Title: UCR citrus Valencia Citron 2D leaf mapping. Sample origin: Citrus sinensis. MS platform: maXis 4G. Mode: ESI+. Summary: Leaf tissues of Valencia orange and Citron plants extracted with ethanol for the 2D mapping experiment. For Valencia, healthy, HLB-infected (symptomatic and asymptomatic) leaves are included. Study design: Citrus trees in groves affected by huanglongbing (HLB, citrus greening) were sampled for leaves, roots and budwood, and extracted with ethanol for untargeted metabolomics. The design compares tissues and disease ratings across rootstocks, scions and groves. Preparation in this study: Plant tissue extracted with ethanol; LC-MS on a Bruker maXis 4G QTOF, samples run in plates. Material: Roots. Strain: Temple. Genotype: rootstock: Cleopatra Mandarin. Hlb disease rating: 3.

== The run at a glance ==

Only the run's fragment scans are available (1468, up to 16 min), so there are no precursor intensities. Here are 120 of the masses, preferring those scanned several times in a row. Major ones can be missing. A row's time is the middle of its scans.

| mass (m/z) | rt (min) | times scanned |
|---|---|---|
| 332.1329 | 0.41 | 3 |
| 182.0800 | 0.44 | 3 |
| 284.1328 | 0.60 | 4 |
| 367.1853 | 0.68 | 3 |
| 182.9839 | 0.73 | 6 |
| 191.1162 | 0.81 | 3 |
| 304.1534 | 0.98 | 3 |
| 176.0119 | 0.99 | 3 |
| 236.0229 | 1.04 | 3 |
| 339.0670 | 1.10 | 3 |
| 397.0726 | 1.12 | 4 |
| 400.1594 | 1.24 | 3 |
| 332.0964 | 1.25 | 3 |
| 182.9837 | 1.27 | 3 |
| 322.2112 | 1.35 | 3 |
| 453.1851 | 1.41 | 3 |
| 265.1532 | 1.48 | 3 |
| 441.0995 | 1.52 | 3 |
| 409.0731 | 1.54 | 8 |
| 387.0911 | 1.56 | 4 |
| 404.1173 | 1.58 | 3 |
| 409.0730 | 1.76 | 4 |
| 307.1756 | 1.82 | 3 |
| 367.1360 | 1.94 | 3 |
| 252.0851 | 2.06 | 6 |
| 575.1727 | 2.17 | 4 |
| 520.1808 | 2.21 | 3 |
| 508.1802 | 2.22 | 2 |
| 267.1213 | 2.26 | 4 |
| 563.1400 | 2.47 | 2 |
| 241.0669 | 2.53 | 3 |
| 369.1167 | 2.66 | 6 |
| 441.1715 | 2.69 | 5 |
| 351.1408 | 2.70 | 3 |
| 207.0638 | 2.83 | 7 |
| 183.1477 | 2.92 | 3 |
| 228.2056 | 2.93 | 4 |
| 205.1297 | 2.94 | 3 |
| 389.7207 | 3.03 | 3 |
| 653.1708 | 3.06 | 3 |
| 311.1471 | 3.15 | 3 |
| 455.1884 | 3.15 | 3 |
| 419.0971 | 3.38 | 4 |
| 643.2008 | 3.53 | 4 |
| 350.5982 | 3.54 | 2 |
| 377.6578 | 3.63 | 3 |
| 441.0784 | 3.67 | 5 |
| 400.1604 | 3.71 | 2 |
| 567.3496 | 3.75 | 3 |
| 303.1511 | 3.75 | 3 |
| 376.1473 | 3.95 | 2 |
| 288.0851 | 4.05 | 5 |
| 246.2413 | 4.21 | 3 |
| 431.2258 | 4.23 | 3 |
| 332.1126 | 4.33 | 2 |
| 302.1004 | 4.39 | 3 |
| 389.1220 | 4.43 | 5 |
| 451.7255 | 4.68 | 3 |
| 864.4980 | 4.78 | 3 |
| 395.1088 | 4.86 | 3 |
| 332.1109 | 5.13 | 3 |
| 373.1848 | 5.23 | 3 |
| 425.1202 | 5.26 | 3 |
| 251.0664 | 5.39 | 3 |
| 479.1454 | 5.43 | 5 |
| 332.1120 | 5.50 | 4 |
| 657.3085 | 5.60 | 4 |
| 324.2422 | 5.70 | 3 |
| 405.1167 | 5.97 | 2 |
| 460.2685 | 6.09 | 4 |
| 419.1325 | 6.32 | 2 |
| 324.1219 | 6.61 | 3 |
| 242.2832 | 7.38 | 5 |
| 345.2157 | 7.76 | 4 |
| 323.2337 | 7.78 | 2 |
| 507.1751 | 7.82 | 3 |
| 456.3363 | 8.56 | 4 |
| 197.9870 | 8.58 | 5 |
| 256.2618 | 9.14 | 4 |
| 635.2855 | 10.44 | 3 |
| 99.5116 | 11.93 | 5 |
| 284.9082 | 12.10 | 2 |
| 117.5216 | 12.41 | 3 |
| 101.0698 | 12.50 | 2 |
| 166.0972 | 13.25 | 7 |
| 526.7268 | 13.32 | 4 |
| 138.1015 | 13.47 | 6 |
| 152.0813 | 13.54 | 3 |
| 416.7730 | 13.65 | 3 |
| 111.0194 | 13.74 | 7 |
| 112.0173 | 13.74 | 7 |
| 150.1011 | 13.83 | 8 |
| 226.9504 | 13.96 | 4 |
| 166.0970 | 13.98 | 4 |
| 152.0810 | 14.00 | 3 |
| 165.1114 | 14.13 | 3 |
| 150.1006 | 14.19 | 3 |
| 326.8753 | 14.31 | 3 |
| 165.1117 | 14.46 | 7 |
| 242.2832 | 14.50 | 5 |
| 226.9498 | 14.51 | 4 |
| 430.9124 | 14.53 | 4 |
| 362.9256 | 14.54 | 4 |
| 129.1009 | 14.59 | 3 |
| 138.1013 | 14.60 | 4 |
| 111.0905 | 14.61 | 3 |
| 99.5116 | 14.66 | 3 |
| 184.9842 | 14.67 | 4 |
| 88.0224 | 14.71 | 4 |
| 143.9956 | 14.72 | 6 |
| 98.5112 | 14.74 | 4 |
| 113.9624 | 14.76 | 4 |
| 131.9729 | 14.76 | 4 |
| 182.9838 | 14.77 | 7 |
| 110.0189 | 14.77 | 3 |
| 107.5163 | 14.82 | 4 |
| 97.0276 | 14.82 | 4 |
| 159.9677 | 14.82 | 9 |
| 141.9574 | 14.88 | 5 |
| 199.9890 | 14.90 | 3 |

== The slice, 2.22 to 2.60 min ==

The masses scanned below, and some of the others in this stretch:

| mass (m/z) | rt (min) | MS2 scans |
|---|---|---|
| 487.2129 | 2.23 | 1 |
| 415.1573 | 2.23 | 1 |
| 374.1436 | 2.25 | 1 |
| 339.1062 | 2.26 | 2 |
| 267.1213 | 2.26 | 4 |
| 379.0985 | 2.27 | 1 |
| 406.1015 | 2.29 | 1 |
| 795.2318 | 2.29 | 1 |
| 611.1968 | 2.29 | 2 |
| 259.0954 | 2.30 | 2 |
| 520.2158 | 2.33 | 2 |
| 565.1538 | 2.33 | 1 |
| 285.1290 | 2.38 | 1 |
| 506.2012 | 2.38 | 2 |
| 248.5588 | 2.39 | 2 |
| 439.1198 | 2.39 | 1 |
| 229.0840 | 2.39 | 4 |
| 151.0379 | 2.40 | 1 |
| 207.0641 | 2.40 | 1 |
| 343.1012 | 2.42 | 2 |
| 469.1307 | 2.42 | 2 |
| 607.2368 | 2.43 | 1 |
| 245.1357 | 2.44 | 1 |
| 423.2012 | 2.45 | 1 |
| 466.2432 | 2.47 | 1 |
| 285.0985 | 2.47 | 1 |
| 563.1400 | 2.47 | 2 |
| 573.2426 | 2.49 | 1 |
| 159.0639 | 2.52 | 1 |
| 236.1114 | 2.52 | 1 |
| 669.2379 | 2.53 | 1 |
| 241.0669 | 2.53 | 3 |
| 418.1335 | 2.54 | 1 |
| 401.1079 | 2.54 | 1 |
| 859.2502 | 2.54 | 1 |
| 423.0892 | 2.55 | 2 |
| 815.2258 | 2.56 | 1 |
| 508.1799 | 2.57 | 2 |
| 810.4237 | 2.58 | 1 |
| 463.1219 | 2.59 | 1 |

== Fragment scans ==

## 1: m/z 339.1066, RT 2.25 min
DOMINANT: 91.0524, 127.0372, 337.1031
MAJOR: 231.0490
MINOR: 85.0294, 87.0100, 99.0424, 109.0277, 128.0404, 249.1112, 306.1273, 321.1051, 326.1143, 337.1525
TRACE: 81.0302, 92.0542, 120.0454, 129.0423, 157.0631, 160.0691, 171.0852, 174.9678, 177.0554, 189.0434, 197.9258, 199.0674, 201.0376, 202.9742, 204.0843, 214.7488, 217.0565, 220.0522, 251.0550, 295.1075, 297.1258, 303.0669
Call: Tentative composition C16H19O8+. This scan alone may not settle the call. (p = 0.74).
Peak formulas, by exact mass: 249.1112 C14H17O4+; 231.0490 C9H11O7+; 201.0376 C8H9O6+; 127.0372 C6H7O3+; 109.0277 C6H5O2+; 99.0424 C5H7O2+; 91.0524 C7H7+

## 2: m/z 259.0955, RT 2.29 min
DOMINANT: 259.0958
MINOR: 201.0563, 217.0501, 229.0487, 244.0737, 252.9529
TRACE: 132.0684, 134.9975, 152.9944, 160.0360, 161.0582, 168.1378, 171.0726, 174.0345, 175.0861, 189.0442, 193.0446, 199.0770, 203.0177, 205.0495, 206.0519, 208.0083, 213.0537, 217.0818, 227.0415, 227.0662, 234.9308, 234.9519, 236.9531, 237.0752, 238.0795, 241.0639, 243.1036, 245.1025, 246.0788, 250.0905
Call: Tentative composition C15H15O4+.

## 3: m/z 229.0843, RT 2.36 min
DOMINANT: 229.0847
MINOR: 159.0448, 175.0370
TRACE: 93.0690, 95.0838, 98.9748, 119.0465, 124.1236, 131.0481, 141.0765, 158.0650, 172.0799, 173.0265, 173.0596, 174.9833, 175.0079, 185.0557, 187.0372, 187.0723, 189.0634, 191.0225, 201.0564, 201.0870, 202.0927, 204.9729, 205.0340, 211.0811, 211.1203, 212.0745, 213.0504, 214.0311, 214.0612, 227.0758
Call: Tentative composition C14H13O3+. May be an in-source fragment.

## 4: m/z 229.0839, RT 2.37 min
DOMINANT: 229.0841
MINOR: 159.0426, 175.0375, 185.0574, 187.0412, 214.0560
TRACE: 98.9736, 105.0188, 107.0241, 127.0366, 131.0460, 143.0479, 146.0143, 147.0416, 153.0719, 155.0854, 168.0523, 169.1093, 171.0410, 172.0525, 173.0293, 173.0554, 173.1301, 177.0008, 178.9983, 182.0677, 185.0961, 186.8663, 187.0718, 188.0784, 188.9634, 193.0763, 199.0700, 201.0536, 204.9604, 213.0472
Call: Composition C14H13O3+; not identified further. This scan alone may not settle the call.

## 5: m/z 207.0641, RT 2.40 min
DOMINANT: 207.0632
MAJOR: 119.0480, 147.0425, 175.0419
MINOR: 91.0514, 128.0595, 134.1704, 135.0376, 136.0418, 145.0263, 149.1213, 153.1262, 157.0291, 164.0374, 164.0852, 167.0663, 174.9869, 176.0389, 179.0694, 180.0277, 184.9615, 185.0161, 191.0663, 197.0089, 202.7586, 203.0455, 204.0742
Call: Composition C11H11O4+; not identified further.

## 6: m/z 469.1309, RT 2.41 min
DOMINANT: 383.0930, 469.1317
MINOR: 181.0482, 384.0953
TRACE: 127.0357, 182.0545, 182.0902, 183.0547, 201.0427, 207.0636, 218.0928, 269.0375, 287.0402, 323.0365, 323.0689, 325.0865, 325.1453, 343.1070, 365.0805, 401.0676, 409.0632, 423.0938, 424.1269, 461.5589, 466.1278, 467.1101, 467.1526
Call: [M+Na]+ of C19H26O12; probably COc1cc(C(=O)OCC2OC(OC(C)(C)C(=O)O)C(O)C(O)C2O)cc(OC)c1O or a near isomer. (p = 0.75).
Peak formulas, by exact mass: 469.1317 C19H26NaO12+ (precursor); 207.0636 C11H11O4+; 181.0482 C9H9O4+; 127.0357 C4H8NaO3+

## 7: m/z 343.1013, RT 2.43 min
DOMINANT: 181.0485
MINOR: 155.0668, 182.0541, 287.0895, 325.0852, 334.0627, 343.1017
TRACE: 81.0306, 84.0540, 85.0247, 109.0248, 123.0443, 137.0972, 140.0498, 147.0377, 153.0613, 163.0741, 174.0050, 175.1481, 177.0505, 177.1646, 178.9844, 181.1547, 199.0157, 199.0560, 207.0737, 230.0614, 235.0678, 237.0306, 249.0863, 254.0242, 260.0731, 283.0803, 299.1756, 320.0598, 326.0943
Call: Tentative composition C15H19O9+. May be an in-source fragment. (p = 0.58).
Peak formulas, by exact mass: 343.1017 C15H19O9+ (precursor); 181.0485 C9H9O4+; 123.0443 C7H7O2+

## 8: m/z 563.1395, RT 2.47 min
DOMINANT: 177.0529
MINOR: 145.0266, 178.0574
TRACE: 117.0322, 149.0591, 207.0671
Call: Tentative composition C26H27O14+. (p = 0.82).
Peak formulas, by exact mass: 177.0529 C10H9O3+; 145.0266 C9H5O2+
Possible structures for C26H26O14 [M+H]+ (probability): COc1cc(C=CC(=O)OC(C(=O)O)C(O)C(OC(=O)C=Cc2ccc(O)c(OC)c2)C(O)C(=O)O)ccc1O, p=26%; COc1cc(C=CC(=O)OC(C(=O)O)C(O)C(O)C(OC(=O)C=Cc2ccc(O)c(OC)c2)C(=O)O)ccc1O (in silico), p=9%; something else, p=65%

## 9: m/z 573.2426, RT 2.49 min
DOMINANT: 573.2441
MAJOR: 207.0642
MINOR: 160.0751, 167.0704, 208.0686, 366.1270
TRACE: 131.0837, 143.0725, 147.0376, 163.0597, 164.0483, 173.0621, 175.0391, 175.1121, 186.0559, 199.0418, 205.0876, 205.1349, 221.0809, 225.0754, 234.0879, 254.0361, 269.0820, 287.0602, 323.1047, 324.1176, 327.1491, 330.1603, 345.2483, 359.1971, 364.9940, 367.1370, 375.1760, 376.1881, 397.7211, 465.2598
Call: Tentative composition C29H37N2O10+. This scan alone may not settle the call. (p = 0.73).
Peak formulas, by exact mass: 573.2441 C29H37N2O10+ (precursor); 376.1881 C24H26NO3+; 367.1370 C18H23O8+; 323.1047 C11H19N2O9+; 234.0879 C16H12NO+; 225.0754 C11H13O5+; 221.0809 C12H13O4+; 207.0642 C11H11O4+; 199.0418 C5H11O8+; 175.0391 C10H7O3+; 167.0704 C9H11O3+; 163.0597 C6H11O5+; 160.0751 C10H10NO+; 147.0376 C4H7N2O4+; 131.0837 C10H11+

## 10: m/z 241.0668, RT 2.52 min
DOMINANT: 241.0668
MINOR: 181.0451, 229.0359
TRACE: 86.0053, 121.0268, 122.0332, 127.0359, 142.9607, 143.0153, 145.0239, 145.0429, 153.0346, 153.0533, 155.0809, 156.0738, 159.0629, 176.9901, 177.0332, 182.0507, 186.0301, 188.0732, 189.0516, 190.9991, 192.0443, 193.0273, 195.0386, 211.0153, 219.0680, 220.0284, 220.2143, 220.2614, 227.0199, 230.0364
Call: Composition C9H14NaO6+; not identified further.

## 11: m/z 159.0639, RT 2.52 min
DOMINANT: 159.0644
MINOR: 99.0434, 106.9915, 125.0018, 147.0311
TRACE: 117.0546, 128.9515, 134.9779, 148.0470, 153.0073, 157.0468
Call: Ion C7H11O4+, likely [M+H]+ of C7H10O4; structure open.

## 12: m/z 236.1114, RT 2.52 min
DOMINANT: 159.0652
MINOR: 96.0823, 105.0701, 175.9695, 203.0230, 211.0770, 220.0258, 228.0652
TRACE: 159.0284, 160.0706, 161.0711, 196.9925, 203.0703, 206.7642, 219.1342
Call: Likely triacetin, CC(=O)OCC(COC(C)=O)OC(C)=O (C9H14O6, [M+NH4]+). This scan alone may not settle the call. (p = 0.80).
Peak formulas, by exact mass: 159.0652 C7H11O4+; 105.0701 C8H9+
Possible structures for C9H14O6 [M+NH4]+ (probability): triacetin, CC(=O)OCC(COC(C)=O)OC(C)=O, p=80%; something else, p=20%

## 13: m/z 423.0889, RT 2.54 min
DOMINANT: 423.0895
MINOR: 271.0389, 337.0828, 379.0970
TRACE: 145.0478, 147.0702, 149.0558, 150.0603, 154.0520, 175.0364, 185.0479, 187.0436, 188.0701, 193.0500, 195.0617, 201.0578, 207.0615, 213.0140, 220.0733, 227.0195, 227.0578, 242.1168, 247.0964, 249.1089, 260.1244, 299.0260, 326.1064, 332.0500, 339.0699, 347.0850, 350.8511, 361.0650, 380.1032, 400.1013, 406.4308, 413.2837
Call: Ion C17H20NaO11+, likely [M+Na]+ of C17H20O11; structure open. This scan alone may not settle the call. (p = 0.76).
Peak formulas, by exact mass: 423.0895 C17H20NaO11+ (precursor); 379.0970 C16H20NaO9+; 339.0699 C15H15O9+; 271.0389 C9H12NaO8+; 247.0964 C14H15O4+; 213.0140 C10H6NaO4+; 207.0615 C9H12NaO4+; 201.0578 C5H13O8+; 195.0617 C8H12NaO4+; 187.0436 C4H11O8+; 149.0558 C7H10NaO2+; 145.0478 C6H9O4+

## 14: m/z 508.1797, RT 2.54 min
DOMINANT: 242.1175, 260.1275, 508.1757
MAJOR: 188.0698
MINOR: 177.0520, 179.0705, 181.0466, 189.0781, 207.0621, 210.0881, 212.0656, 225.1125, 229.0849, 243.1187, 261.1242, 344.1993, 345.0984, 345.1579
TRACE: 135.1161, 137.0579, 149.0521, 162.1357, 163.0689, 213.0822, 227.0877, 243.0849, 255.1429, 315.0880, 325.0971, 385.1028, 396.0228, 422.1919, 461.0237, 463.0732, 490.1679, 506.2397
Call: Ion C24H30NO11+, likely [M+H]+ of C24H29NO11; structure open. (p = 0.87).
Peak formulas, by exact mass: 508.1757 C24H30NO11+ (precursor); 490.1679 C24H28NO10+; 315.0880 C10H19O11+; 261.1242 C19H17O+; 260.1275 C15H18NO3+; 255.1429 C10H23O7+; 243.0849 C11H15O6+; 242.1175 C15H16NO2+; 229.0849 C14H13O3+; 227.0877 C11H15O5+; 210.0881 C14H12NO+; 207.0621 C11H11O4+; 188.0698 C11H10NO2+; 181.0466 C9H9O4+; 179.0705 C10H11O3+; 177.0520 C10H9O3+; 137.0579 C8H9O2+; 135.1161 C10H15+

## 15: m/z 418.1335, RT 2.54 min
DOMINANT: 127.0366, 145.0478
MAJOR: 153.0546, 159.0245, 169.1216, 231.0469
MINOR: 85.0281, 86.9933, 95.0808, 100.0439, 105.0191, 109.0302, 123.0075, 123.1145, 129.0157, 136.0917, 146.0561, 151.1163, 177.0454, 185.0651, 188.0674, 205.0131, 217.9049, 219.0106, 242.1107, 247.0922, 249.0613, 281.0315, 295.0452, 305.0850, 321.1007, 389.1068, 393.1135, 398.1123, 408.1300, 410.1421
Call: Appears at about the same time as scan 13, and together they fit one molecule, C17H20O11, as [M+Na]+ there and [M+NH4]+ here. That would make the ion C17H24NO11+.
Peak formulas, by exact mass: 389.1068 C16H21O11+; 305.0850 C12H17O9+; 247.0922 C14H15O4+; 231.0469 C9H11O7+; 219.0106 C7H7O8+; 188.0674 C11H10NO2+; 185.0651 C5H13O7+; 169.1216 C10H17O2+; 153.0546 C8H9O3+; 145.0478 C6H9O4+; 127.0366 C6H7O3+; 123.1145 C9H15+; 85.0281 C4H5O2+

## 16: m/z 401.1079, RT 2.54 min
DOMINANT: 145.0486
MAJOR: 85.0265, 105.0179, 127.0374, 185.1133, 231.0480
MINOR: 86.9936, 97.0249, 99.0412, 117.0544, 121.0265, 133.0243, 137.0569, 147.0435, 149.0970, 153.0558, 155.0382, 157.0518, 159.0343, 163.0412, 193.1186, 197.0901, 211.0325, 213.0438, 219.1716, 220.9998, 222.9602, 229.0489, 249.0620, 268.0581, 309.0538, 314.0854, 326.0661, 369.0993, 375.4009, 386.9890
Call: Comes out with scan 13, and the two masses fit one molecule, C17H20O11, as [M+Na]+ there and [M+H]+ here. The ion is then C17H21O11+.
Peak formulas, by exact mass: 231.0480 C9H11O7+; 147.0435 C9H7O2+; 145.0486 C6H9O4+; 127.0374 C6H7O3+; 121.0265 C7H5O2+; 117.0544 C5H9O3+; 105.0179 C3H5O4+; 85.0265 C4H5O2+

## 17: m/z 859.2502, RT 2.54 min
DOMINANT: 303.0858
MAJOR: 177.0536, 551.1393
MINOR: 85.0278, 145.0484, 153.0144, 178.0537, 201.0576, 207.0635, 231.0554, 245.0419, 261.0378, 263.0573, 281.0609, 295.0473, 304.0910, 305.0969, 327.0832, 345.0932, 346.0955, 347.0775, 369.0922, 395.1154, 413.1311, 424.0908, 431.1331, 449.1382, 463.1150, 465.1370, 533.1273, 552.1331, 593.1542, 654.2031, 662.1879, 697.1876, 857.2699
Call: Ion C37H47O23+, likely [M+H]+ of C37H46O23; structure open. (p = 0.88).
Peak formulas, by exact mass: 697.1876 C31H37O18+; 593.1542 C20H33O20+; 463.1150 C29H19O6+; 413.1311 C33H17+; 395.1154 C15H23O12+; 369.0922 C20H17O7+; 347.0775 C10H19O13+; 345.0932 C18H17O7+; 327.0832 C18H15O6+; 303.0858 C16H15O6+; 281.0609 C13H13O7+; 263.0573 C6H15O11+; 261.0378 C13H9O6+; 245.0419 C13H9O5+; 207.0635 C11H11O4+; 201.0576 C5H13O8+; 177.0536 C10H9O3+; 145.0484 C6H9O4+; 85.0278 C4H5O2+

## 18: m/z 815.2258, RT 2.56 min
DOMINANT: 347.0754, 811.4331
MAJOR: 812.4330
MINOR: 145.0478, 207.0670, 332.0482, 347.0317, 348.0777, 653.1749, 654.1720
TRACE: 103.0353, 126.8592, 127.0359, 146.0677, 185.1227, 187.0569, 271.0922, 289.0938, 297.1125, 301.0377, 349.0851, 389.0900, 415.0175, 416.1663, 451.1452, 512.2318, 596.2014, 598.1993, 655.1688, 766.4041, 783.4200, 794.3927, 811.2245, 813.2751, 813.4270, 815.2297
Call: [M+H]+ of C35H42O22; a weak lead is COc1cc(-c2oc3c(OC)c(O)cc(O)c3c(=O)c2OC2OC(COC(=O)CC(C)(O)CC(=O)OC3OC(CO)C(O)C(O)C3O)C(O)C(O)C2O)ccc1O or something close to it.

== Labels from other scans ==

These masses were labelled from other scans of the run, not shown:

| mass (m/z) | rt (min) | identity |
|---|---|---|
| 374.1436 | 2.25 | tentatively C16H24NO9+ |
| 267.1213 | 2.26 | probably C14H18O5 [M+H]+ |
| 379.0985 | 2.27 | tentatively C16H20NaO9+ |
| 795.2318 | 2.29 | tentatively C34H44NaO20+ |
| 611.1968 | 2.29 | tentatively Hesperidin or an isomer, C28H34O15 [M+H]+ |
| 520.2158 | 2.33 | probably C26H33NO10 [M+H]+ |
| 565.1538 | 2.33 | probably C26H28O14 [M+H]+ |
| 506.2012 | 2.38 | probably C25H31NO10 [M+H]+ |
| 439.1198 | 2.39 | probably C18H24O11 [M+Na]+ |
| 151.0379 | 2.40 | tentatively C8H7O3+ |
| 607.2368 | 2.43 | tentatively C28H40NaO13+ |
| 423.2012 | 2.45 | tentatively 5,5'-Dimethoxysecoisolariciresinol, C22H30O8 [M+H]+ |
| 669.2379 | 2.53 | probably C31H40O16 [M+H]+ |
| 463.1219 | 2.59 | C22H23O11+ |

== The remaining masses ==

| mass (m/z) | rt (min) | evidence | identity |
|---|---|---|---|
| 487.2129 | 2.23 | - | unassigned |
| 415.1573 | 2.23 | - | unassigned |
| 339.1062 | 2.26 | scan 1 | tentatively C16H19O8+ |
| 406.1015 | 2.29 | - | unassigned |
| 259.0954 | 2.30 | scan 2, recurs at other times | tentatively C15H15O4+ (perhaps background, or a peak's tail) |
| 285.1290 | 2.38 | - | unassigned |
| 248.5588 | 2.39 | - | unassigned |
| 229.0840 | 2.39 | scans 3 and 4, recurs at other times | tentatively C14H13O3+ (perhaps background, or a peak's tail) |
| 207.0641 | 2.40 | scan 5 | probably C11H11O4+ |
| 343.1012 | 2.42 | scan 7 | tentatively C15H19O9+ |
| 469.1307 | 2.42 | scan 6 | likely COc1cc(C(=O)OCC2OC(OC(C)(C)C(=O)O)C(O)C(O)C2O)cc(OC)c1O or an isomer, C19H26O12 [M+Na]+ |
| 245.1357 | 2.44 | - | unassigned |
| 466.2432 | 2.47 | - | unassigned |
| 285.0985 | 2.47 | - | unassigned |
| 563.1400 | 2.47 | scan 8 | tentatively C26H27O14+ |
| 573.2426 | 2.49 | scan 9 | tentatively C29H37N2O10+ |
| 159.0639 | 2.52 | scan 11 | probably C7H10O4 [M+H]+ |
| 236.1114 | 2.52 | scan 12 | likely triacetin, C9H14O6 [M+NH4]+ |
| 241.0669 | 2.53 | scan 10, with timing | probably [M+Na]+ of the molecule that gives 236.1114 (likely triacetin) |
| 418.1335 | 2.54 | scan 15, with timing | probably [M+NH4]+ of the molecule that gives 423.0892 (C17H20O11) |
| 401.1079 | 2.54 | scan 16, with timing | probably [M+H]+ of the molecule that gives 423.0892 (C17H20O11) |
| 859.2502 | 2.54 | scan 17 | probably C37H46O23 [M+H]+ |
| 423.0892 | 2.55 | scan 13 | probably C17H20O11 [M+Na]+ |
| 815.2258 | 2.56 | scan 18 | tentatively COc1cc(-c2oc3c(OC)c(O)cc(O)c3c(=O)c2OC2OC(COC(=O)CC(C)(O)CC(=O)OC3OC(CO)C(O)C(O)C3O)C(O)C(O)C2O)ccc1O or an isomer, C35H42O22 [M+H]+ |
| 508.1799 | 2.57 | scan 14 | probably C24H29NO11 [M+H]+ |
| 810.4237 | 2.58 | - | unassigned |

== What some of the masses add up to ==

- At 2.52 min, 2 masses probably come from one molecule, likely triacetin (C9H14O6): 236.1114 [M+NH4]+ and 241.0669 [M+Na]+.
- At 2.55 min, 3 masses probably come from one molecule, C17H20O11: 423.0892 [M+Na]+, 401.1079 [M+H]+ and 418.1335 [M+NH4]+.